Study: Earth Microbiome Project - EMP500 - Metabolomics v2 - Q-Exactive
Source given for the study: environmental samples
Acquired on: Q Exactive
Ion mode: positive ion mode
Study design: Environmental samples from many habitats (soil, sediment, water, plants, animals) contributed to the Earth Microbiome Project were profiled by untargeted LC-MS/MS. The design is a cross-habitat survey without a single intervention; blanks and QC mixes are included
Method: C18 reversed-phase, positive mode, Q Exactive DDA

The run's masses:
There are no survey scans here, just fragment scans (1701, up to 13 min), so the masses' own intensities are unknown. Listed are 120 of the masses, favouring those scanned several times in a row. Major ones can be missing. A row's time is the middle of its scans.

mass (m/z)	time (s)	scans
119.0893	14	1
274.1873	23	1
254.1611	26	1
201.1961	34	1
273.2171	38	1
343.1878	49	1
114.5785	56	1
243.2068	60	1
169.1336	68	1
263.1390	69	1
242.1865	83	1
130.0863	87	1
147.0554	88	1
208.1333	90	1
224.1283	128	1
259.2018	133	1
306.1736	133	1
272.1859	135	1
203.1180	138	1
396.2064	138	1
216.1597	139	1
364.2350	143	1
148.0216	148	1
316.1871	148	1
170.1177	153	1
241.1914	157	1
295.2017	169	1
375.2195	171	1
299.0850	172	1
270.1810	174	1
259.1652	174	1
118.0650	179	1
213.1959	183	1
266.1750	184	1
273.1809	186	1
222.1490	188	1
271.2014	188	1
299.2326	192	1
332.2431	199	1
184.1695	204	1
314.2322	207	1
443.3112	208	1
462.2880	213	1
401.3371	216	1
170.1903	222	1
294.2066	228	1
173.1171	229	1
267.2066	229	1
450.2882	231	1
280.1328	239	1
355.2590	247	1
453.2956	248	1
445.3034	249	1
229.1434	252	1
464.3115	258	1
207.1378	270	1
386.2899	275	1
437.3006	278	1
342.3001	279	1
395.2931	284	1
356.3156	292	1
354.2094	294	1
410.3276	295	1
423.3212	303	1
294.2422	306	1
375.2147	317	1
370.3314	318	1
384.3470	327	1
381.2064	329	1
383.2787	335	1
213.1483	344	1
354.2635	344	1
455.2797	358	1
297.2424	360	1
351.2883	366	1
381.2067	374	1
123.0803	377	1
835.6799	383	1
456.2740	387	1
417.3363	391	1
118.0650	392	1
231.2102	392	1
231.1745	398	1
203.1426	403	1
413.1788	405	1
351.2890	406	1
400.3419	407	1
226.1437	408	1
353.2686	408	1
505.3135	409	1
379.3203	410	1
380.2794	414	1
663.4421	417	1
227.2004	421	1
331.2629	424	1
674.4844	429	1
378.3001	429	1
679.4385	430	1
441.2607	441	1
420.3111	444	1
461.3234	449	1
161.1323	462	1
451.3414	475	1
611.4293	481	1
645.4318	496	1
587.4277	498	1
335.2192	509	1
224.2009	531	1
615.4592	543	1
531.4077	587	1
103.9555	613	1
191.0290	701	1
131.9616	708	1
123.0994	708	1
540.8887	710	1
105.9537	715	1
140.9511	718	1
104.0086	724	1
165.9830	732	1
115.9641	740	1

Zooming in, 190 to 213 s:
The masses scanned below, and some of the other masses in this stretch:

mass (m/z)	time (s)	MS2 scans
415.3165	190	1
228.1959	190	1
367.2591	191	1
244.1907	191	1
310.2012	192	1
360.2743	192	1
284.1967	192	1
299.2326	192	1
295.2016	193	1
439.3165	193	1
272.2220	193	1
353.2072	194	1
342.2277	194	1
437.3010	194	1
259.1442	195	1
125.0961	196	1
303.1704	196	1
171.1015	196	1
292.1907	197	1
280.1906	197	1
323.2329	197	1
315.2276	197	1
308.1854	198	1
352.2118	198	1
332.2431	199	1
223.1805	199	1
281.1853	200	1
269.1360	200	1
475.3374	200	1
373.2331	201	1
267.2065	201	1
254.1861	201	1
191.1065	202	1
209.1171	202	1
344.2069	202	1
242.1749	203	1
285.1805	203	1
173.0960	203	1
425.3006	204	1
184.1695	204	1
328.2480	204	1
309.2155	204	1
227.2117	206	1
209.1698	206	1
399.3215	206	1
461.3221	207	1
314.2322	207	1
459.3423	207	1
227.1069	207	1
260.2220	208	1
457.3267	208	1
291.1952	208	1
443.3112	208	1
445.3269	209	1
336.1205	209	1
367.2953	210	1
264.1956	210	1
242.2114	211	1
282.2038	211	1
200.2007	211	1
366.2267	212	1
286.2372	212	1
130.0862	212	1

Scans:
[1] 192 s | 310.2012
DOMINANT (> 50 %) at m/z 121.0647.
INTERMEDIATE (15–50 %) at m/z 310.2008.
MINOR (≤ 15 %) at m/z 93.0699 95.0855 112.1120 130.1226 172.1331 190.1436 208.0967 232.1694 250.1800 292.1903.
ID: C17H28NO4+; most likely C17H27NO4 as [M+H]+. No structure assigned. (p = 0.99)

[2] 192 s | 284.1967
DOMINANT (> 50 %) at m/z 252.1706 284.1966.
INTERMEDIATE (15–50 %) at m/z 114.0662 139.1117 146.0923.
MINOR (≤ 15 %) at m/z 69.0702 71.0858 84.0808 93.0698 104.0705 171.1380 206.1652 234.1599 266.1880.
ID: C14H26N3O3+; most likely C14H25N3O3 as [M+H]+. No structure assigned. (p = 0.93)

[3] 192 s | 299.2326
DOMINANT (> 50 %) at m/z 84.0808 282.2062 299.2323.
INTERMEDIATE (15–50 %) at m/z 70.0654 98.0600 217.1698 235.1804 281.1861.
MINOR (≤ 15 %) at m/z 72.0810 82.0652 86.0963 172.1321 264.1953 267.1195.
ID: Tentative composition C16H31N2O3+. (p = 0.85)

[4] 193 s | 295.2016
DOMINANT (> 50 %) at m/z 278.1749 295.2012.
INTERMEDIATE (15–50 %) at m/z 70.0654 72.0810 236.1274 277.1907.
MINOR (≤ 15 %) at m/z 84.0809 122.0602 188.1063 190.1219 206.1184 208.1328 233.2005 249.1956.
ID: C16H27N2O3+; most likely C16H26N2O3 as [M+H]+. No structure assigned. (p = 0.80)

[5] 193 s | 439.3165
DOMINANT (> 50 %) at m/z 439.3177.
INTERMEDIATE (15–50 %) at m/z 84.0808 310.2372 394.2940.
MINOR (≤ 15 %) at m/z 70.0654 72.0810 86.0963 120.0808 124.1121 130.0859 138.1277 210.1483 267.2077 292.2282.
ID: Precursor loses CH3NO to 394.2940. Tentative composition C24H43N2O5+. A better scan would help confirm this. (p = 0.79)

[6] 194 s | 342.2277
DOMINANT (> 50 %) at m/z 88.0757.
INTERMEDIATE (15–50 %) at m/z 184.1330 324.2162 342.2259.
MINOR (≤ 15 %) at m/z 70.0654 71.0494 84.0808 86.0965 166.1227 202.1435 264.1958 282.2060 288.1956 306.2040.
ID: C18H32NO5+; most likely C18H31NO5 as [M+H]+. No structure assigned. (p = 0.71)

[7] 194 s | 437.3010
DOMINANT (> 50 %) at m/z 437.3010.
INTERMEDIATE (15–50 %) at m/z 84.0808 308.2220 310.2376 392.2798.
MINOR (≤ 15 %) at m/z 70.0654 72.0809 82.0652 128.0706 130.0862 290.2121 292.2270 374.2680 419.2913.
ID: Tentative composition C24H41N2O5+. (p = 0.80)

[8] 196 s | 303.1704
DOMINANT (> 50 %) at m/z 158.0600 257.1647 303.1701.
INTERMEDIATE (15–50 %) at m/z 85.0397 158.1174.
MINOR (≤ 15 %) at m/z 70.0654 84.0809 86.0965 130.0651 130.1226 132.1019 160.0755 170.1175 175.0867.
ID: C17H23N2O3+; most likely C17H22N2O3 as [M+H]+. No structure assigned. (p = 0.91)

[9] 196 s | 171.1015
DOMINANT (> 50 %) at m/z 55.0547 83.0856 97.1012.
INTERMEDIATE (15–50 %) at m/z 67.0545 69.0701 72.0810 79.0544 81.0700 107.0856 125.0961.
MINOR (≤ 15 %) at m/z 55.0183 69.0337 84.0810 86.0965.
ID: Ion formula C9H15O3+; adduct and structure open. (p = 1.00) Class: Lactones.

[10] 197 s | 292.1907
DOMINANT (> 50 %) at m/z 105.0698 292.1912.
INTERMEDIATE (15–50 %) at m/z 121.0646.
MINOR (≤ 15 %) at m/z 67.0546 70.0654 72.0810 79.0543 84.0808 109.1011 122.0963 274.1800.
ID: Comes out with scan 1, and together they fit one molecule, C17H27NO4, as [M+H]+ there and [M+H-H2O]+ here. So this ion is probably C17H26NO3+.
Ranked candidates for C17H25NO3 [M+H]+: 9-oxo-9-(2-phenylethylamino)nonanoic acid, O=C(O)CCCCCCCC(=O)NCCc1ccccc1 (in silico): 0.21; 9-hydroxy-8-oxo-N-(2-phenylethyl)nonanamide, O=C(CO)CCCCCCC(=O)NCCc1ccccc1: 0.05; something else: 0.74

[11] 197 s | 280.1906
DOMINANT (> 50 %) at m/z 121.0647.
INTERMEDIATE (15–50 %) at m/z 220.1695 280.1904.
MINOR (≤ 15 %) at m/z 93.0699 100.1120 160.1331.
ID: C16H26NO3+; most likely C16H25NO3 as [M+H]+. No structure assigned. (p = 0.90)

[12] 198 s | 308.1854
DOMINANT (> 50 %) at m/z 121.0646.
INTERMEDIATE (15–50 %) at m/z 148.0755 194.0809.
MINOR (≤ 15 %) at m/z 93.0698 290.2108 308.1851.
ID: C17H26NO4+; most likely C17H25NO4 as [M+H]+. No structure assigned. (p = 0.99). Class: Carboxylic acids and derivatives.
Ranked candidates for C17H25NO4 [M+H]+: CCCCCC(=O)CC(NCCc1ccc(O)cc1)C(=O)O (in silico): 0.17; something else: 0.83

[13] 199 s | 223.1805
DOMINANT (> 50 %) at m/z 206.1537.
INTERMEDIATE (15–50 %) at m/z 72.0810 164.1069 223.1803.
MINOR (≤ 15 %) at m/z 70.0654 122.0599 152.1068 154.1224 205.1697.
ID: Ion formula C13H23N2O+; adduct and structure open. (p = 0.99)

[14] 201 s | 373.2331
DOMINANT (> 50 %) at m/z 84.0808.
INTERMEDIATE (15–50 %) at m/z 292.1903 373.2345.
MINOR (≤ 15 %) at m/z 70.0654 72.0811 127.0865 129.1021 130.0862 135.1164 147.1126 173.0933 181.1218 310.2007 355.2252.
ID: C18H33N2O6+; most likely C18H32N2O6 as [M+H]+. No structure assigned. (p = 0.97)

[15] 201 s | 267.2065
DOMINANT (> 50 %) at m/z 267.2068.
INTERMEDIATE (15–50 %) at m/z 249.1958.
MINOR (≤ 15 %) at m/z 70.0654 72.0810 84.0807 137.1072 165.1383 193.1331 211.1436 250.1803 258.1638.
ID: Ion formula C15H27N2O2+; adduct and structure open. (p = 0.97)

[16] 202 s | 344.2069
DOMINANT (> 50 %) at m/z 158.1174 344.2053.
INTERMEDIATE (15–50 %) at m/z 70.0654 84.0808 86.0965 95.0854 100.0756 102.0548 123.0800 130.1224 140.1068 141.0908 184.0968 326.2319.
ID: Tentative composition C17H30NO6+. (p = 0.71)

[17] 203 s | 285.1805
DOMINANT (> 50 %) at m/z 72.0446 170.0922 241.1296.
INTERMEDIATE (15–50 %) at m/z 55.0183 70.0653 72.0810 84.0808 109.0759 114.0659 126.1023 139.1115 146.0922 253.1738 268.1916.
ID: Tentative composition C14H25N2O4+. This ion alone may not settle the call. (p = 0.60)

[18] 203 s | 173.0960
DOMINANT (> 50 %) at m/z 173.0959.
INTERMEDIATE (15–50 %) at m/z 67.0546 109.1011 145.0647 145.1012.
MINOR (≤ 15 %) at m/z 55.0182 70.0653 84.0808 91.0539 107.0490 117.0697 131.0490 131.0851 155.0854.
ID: Precursor loses H2O to 155.0854, CO to 145.1012, C2H4 to 145.0647, C3H6 to 131.0490. Small ions: 155.0854 C12H11+, 145.1012 C11H13+, 117.0697 C9H9+, 109.1011 C8H13+, 67.0546 C5H7+.

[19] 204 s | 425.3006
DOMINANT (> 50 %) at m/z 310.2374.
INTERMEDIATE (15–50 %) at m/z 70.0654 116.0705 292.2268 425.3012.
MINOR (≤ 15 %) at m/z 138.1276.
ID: Ion formula C23H41N2O5+; adduct and structure open. (p = 0.96) Class: Carboxylic acids and derivatives.

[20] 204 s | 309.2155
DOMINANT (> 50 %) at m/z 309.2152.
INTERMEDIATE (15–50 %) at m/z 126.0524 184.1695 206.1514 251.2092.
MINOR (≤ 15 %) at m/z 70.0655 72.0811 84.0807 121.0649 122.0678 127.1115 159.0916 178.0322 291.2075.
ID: Tentatively carboxymethyl-dimethyl-[3-(octanoylamino)propyl]azanium, CCCCCCCC(=O)NCCC[N+](C)(C)CC(=O)[O-] (C15H30N2O3, [M+Na]+). (p = 0.69). Class: Carboxylic acids and derivatives.
Ranked candidates for C15H30N2O3 [M+Na]+: carboxymethyl-dimethyl-[3-(octanoylamino)propyl]azanium, CCCCCCCC(=O)NCCC[N+](C)(C)CC(=O)[O-]: 0.69; something else: 0.31

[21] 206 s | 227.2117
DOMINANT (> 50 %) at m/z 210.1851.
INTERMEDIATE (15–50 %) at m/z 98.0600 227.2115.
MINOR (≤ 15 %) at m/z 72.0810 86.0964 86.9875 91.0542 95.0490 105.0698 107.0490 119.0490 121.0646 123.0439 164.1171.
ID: C13H27N2O+; most likely C13H26N2O as [M+H]+. No structure assigned. (p = 0.82)

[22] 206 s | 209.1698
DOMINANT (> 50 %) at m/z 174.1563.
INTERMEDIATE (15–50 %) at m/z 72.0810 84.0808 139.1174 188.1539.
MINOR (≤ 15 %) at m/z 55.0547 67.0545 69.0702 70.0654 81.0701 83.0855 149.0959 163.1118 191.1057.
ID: No annotation.

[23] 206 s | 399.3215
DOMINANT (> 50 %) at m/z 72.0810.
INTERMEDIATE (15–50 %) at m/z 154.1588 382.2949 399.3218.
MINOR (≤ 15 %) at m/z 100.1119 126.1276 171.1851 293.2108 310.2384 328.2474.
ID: Tentative composition C22H43N2O4+. (p = 0.86).
Ranked candidates for C22H42N2O4 [M+H]+: bis[2-(dimethylamino)ethyl] 2-undec-1-en-2-ylpropanedioate, C=C(CCCCCCCCC)C(C(=O)OCCN(C)C)C(=O)OCCN(C)C: 0.08; CCN(CC)CCOC(=O)C1CCC(C)(C(=O)OCCN(CC)CC)C1(C)C: 0.04; something else: 0.88

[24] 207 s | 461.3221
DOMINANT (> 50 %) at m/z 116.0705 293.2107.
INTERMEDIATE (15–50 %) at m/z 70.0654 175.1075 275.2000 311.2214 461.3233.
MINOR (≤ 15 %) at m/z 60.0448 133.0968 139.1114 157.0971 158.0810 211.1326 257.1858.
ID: Ion formula C23H45N2O7+; adduct and structure open. This ion alone may not settle the call. (p = 0.95)

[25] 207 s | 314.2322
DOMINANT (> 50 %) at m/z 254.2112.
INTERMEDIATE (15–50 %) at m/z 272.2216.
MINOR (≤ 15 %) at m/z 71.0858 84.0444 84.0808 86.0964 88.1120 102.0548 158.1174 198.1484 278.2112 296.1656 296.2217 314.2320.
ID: Ion formula C17H32NO4+; adduct and structure open. (p = 0.97)

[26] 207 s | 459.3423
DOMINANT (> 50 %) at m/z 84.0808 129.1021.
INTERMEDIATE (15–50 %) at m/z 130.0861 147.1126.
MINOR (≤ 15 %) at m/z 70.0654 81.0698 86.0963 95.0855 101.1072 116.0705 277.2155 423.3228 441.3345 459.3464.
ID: C24H47N2O6+; most likely C24H46N2O6 as [M+H]+. No structure assigned. (p = 0.96) Class: Carboxylic acids and derivatives.

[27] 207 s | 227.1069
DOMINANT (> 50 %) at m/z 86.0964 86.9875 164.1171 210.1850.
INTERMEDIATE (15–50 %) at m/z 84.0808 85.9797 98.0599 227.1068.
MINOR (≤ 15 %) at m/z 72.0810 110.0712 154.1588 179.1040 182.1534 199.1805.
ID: Precursor loses CH4S to 179.1040. Small ions: 110.0712 C5H8N3+, 86.0964 C5H12N+, 84.0808 C5H10N+, 72.0810 C4H10N+.

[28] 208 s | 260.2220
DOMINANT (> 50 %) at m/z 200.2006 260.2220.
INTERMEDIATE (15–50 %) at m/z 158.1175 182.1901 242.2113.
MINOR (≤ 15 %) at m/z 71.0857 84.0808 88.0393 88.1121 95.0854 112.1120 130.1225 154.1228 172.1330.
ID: C14H30NO3+; most likely C14H29NO3 as [M+H]+. No structure assigned. (p = 0.97)

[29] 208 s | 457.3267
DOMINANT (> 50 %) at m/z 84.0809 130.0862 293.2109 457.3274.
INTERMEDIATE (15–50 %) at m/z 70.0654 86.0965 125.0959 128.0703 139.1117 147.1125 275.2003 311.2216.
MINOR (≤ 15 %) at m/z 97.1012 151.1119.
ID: Tentative composition C24H45N2O6+. This ion alone may not settle the call. (p = 0.52)

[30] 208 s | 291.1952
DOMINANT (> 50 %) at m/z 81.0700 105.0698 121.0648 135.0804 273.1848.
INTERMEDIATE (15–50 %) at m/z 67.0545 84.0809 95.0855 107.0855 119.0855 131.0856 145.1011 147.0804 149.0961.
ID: Precursor loses H2O to 273.1848. Small ions: 135.0804 C9H11O+, 121.0648 C8H9O+, 119.0855 C9H11+, 105.0698 C8H9+, 81.0700 C6H9+.

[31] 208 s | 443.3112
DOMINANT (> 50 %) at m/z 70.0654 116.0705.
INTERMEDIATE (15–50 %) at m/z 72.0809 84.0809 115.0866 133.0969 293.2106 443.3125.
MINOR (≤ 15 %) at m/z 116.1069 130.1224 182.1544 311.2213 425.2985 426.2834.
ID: C23H43N2O6+; most likely C23H42N2O6 as [M+H]+. No structure assigned. (p = 0.95) Class: Carboxylic acids and derivatives.

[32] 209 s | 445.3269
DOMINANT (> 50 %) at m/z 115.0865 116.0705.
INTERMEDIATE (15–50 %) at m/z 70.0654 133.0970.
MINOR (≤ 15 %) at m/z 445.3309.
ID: Tentative composition C23H45N2O6+. This ion alone may not settle the call. (p = 0.58)

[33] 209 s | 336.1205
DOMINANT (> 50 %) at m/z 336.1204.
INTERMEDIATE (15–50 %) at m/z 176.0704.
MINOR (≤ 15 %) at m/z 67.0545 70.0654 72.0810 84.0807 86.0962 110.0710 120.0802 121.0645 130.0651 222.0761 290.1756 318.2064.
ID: Tentative composition C18H19NNaO4+. This ion alone may not settle the call. (p = 0.78)

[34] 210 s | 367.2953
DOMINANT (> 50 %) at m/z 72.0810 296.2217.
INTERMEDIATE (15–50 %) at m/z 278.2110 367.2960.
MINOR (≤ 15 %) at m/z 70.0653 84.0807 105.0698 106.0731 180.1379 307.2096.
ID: Ion formula C21H39N2O3+; adduct and structure open. (p = 0.95)

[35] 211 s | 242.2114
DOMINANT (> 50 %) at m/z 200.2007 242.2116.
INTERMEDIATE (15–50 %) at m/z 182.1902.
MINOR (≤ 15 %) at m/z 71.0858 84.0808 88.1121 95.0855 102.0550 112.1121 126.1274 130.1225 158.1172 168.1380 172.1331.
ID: Elutes with scan 28, and the two masses fit one molecule, C14H29NO3, as [M+H]+ there and [M+H-H2O]+ here. So this ion is probably C14H28NO2+.

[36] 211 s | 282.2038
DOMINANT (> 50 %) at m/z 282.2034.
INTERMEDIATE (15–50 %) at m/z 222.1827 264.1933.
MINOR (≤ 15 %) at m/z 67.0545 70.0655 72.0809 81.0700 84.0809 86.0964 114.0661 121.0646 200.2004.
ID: Appears at about the same time as scan 28, and the two masses fit one molecule, C14H29NO3, as [M+H]+ there and [M+Na]+ here. The ion is then C14H29NNaO3+.

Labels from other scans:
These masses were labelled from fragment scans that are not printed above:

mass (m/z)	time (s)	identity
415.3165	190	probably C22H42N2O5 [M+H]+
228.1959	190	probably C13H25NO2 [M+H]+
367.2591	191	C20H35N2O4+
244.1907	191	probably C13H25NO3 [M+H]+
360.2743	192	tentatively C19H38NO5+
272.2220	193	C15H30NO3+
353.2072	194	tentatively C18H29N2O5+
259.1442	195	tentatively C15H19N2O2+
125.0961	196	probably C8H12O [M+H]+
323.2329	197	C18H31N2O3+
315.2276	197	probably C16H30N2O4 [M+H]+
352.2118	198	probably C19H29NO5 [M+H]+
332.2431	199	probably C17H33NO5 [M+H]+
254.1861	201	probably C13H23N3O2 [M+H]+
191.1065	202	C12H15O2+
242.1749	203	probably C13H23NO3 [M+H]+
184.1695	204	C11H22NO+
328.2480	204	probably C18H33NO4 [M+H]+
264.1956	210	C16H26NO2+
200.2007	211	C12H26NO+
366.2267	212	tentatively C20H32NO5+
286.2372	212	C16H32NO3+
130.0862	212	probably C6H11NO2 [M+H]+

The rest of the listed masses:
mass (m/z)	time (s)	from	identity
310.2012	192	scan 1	probably C17H27NO4 [M+H]+
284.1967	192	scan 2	probably C14H25N3O3 [M+H]+
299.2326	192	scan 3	tentatively C16H31N2O3+
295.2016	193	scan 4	probably C16H26N2O3 [M+H]+
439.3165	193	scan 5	tentatively C24H43N2O5+
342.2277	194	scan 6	probably C18H31NO5 [M+H]+
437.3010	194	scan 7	tentatively C24H41N2O5+
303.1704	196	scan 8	probably C17H22N2O3 [M+H]+
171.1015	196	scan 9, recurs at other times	C9H15O3+ (perhaps background, or a peak's tail)
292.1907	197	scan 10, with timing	probably [M+H-H2O]+ of the molecule that gives 310.2012 (C17H27NO4)
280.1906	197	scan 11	probably C16H25NO3 [M+H]+
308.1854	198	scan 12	probably C17H25NO4 [M+H]+
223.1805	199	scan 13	C13H23N2O+
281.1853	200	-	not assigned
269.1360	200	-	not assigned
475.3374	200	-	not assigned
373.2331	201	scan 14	probably C18H32N2O6 [M+H]+
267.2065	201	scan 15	C15H27N2O2+
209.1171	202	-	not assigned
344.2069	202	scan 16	tentatively C17H30NO6+
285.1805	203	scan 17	tentatively C14H25N2O4+
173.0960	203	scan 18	not assigned
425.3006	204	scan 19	C23H41N2O5+
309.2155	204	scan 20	tentatively carboxymethyl-dimethyl-[3-(octanoylamino)propyl]azanium, C15H30N2O3 [M+Na]+, usually a lab contaminant
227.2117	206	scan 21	probably C13H26N2O [M+H]+
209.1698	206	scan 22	not assigned
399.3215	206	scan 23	tentatively C22H43N2O4+
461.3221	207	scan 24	probably C23H45N2O7+
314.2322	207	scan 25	C17H32NO4+
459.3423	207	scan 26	probably C24H46N2O6 [M+H]+
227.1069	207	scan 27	not assigned
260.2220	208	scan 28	probably C14H29NO3 [M+H]+
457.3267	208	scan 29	tentatively C24H45N2O6+
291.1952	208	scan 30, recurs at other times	not assigned (perhaps background, or a peak's tail)
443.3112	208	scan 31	probably C23H42N2O6 [M+H]+
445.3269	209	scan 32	tentatively C23H45N2O6+
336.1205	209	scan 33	tentatively C18H19NNaO4+
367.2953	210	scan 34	C21H39N2O3+
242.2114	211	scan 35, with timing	probably [M+H-H2O]+ of the molecule that gives 260.2220 (C14H29NO3)
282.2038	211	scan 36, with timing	probably [M+Na]+ of the molecule that gives 260.2220 (C14H29NO3)

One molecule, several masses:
- At 192 s, 2 masses probably come from one molecule, C17H27NO4: 310.2012 [M+H]+ and 292.1907 [M+H-H2O]+.
- At 208 s, 3 masses probably come from one molecule, C14H29NO3: 260.2220 [M+H]+, 282.2038 [M+Na]+ and 242.2114 [M+H-H2O]+.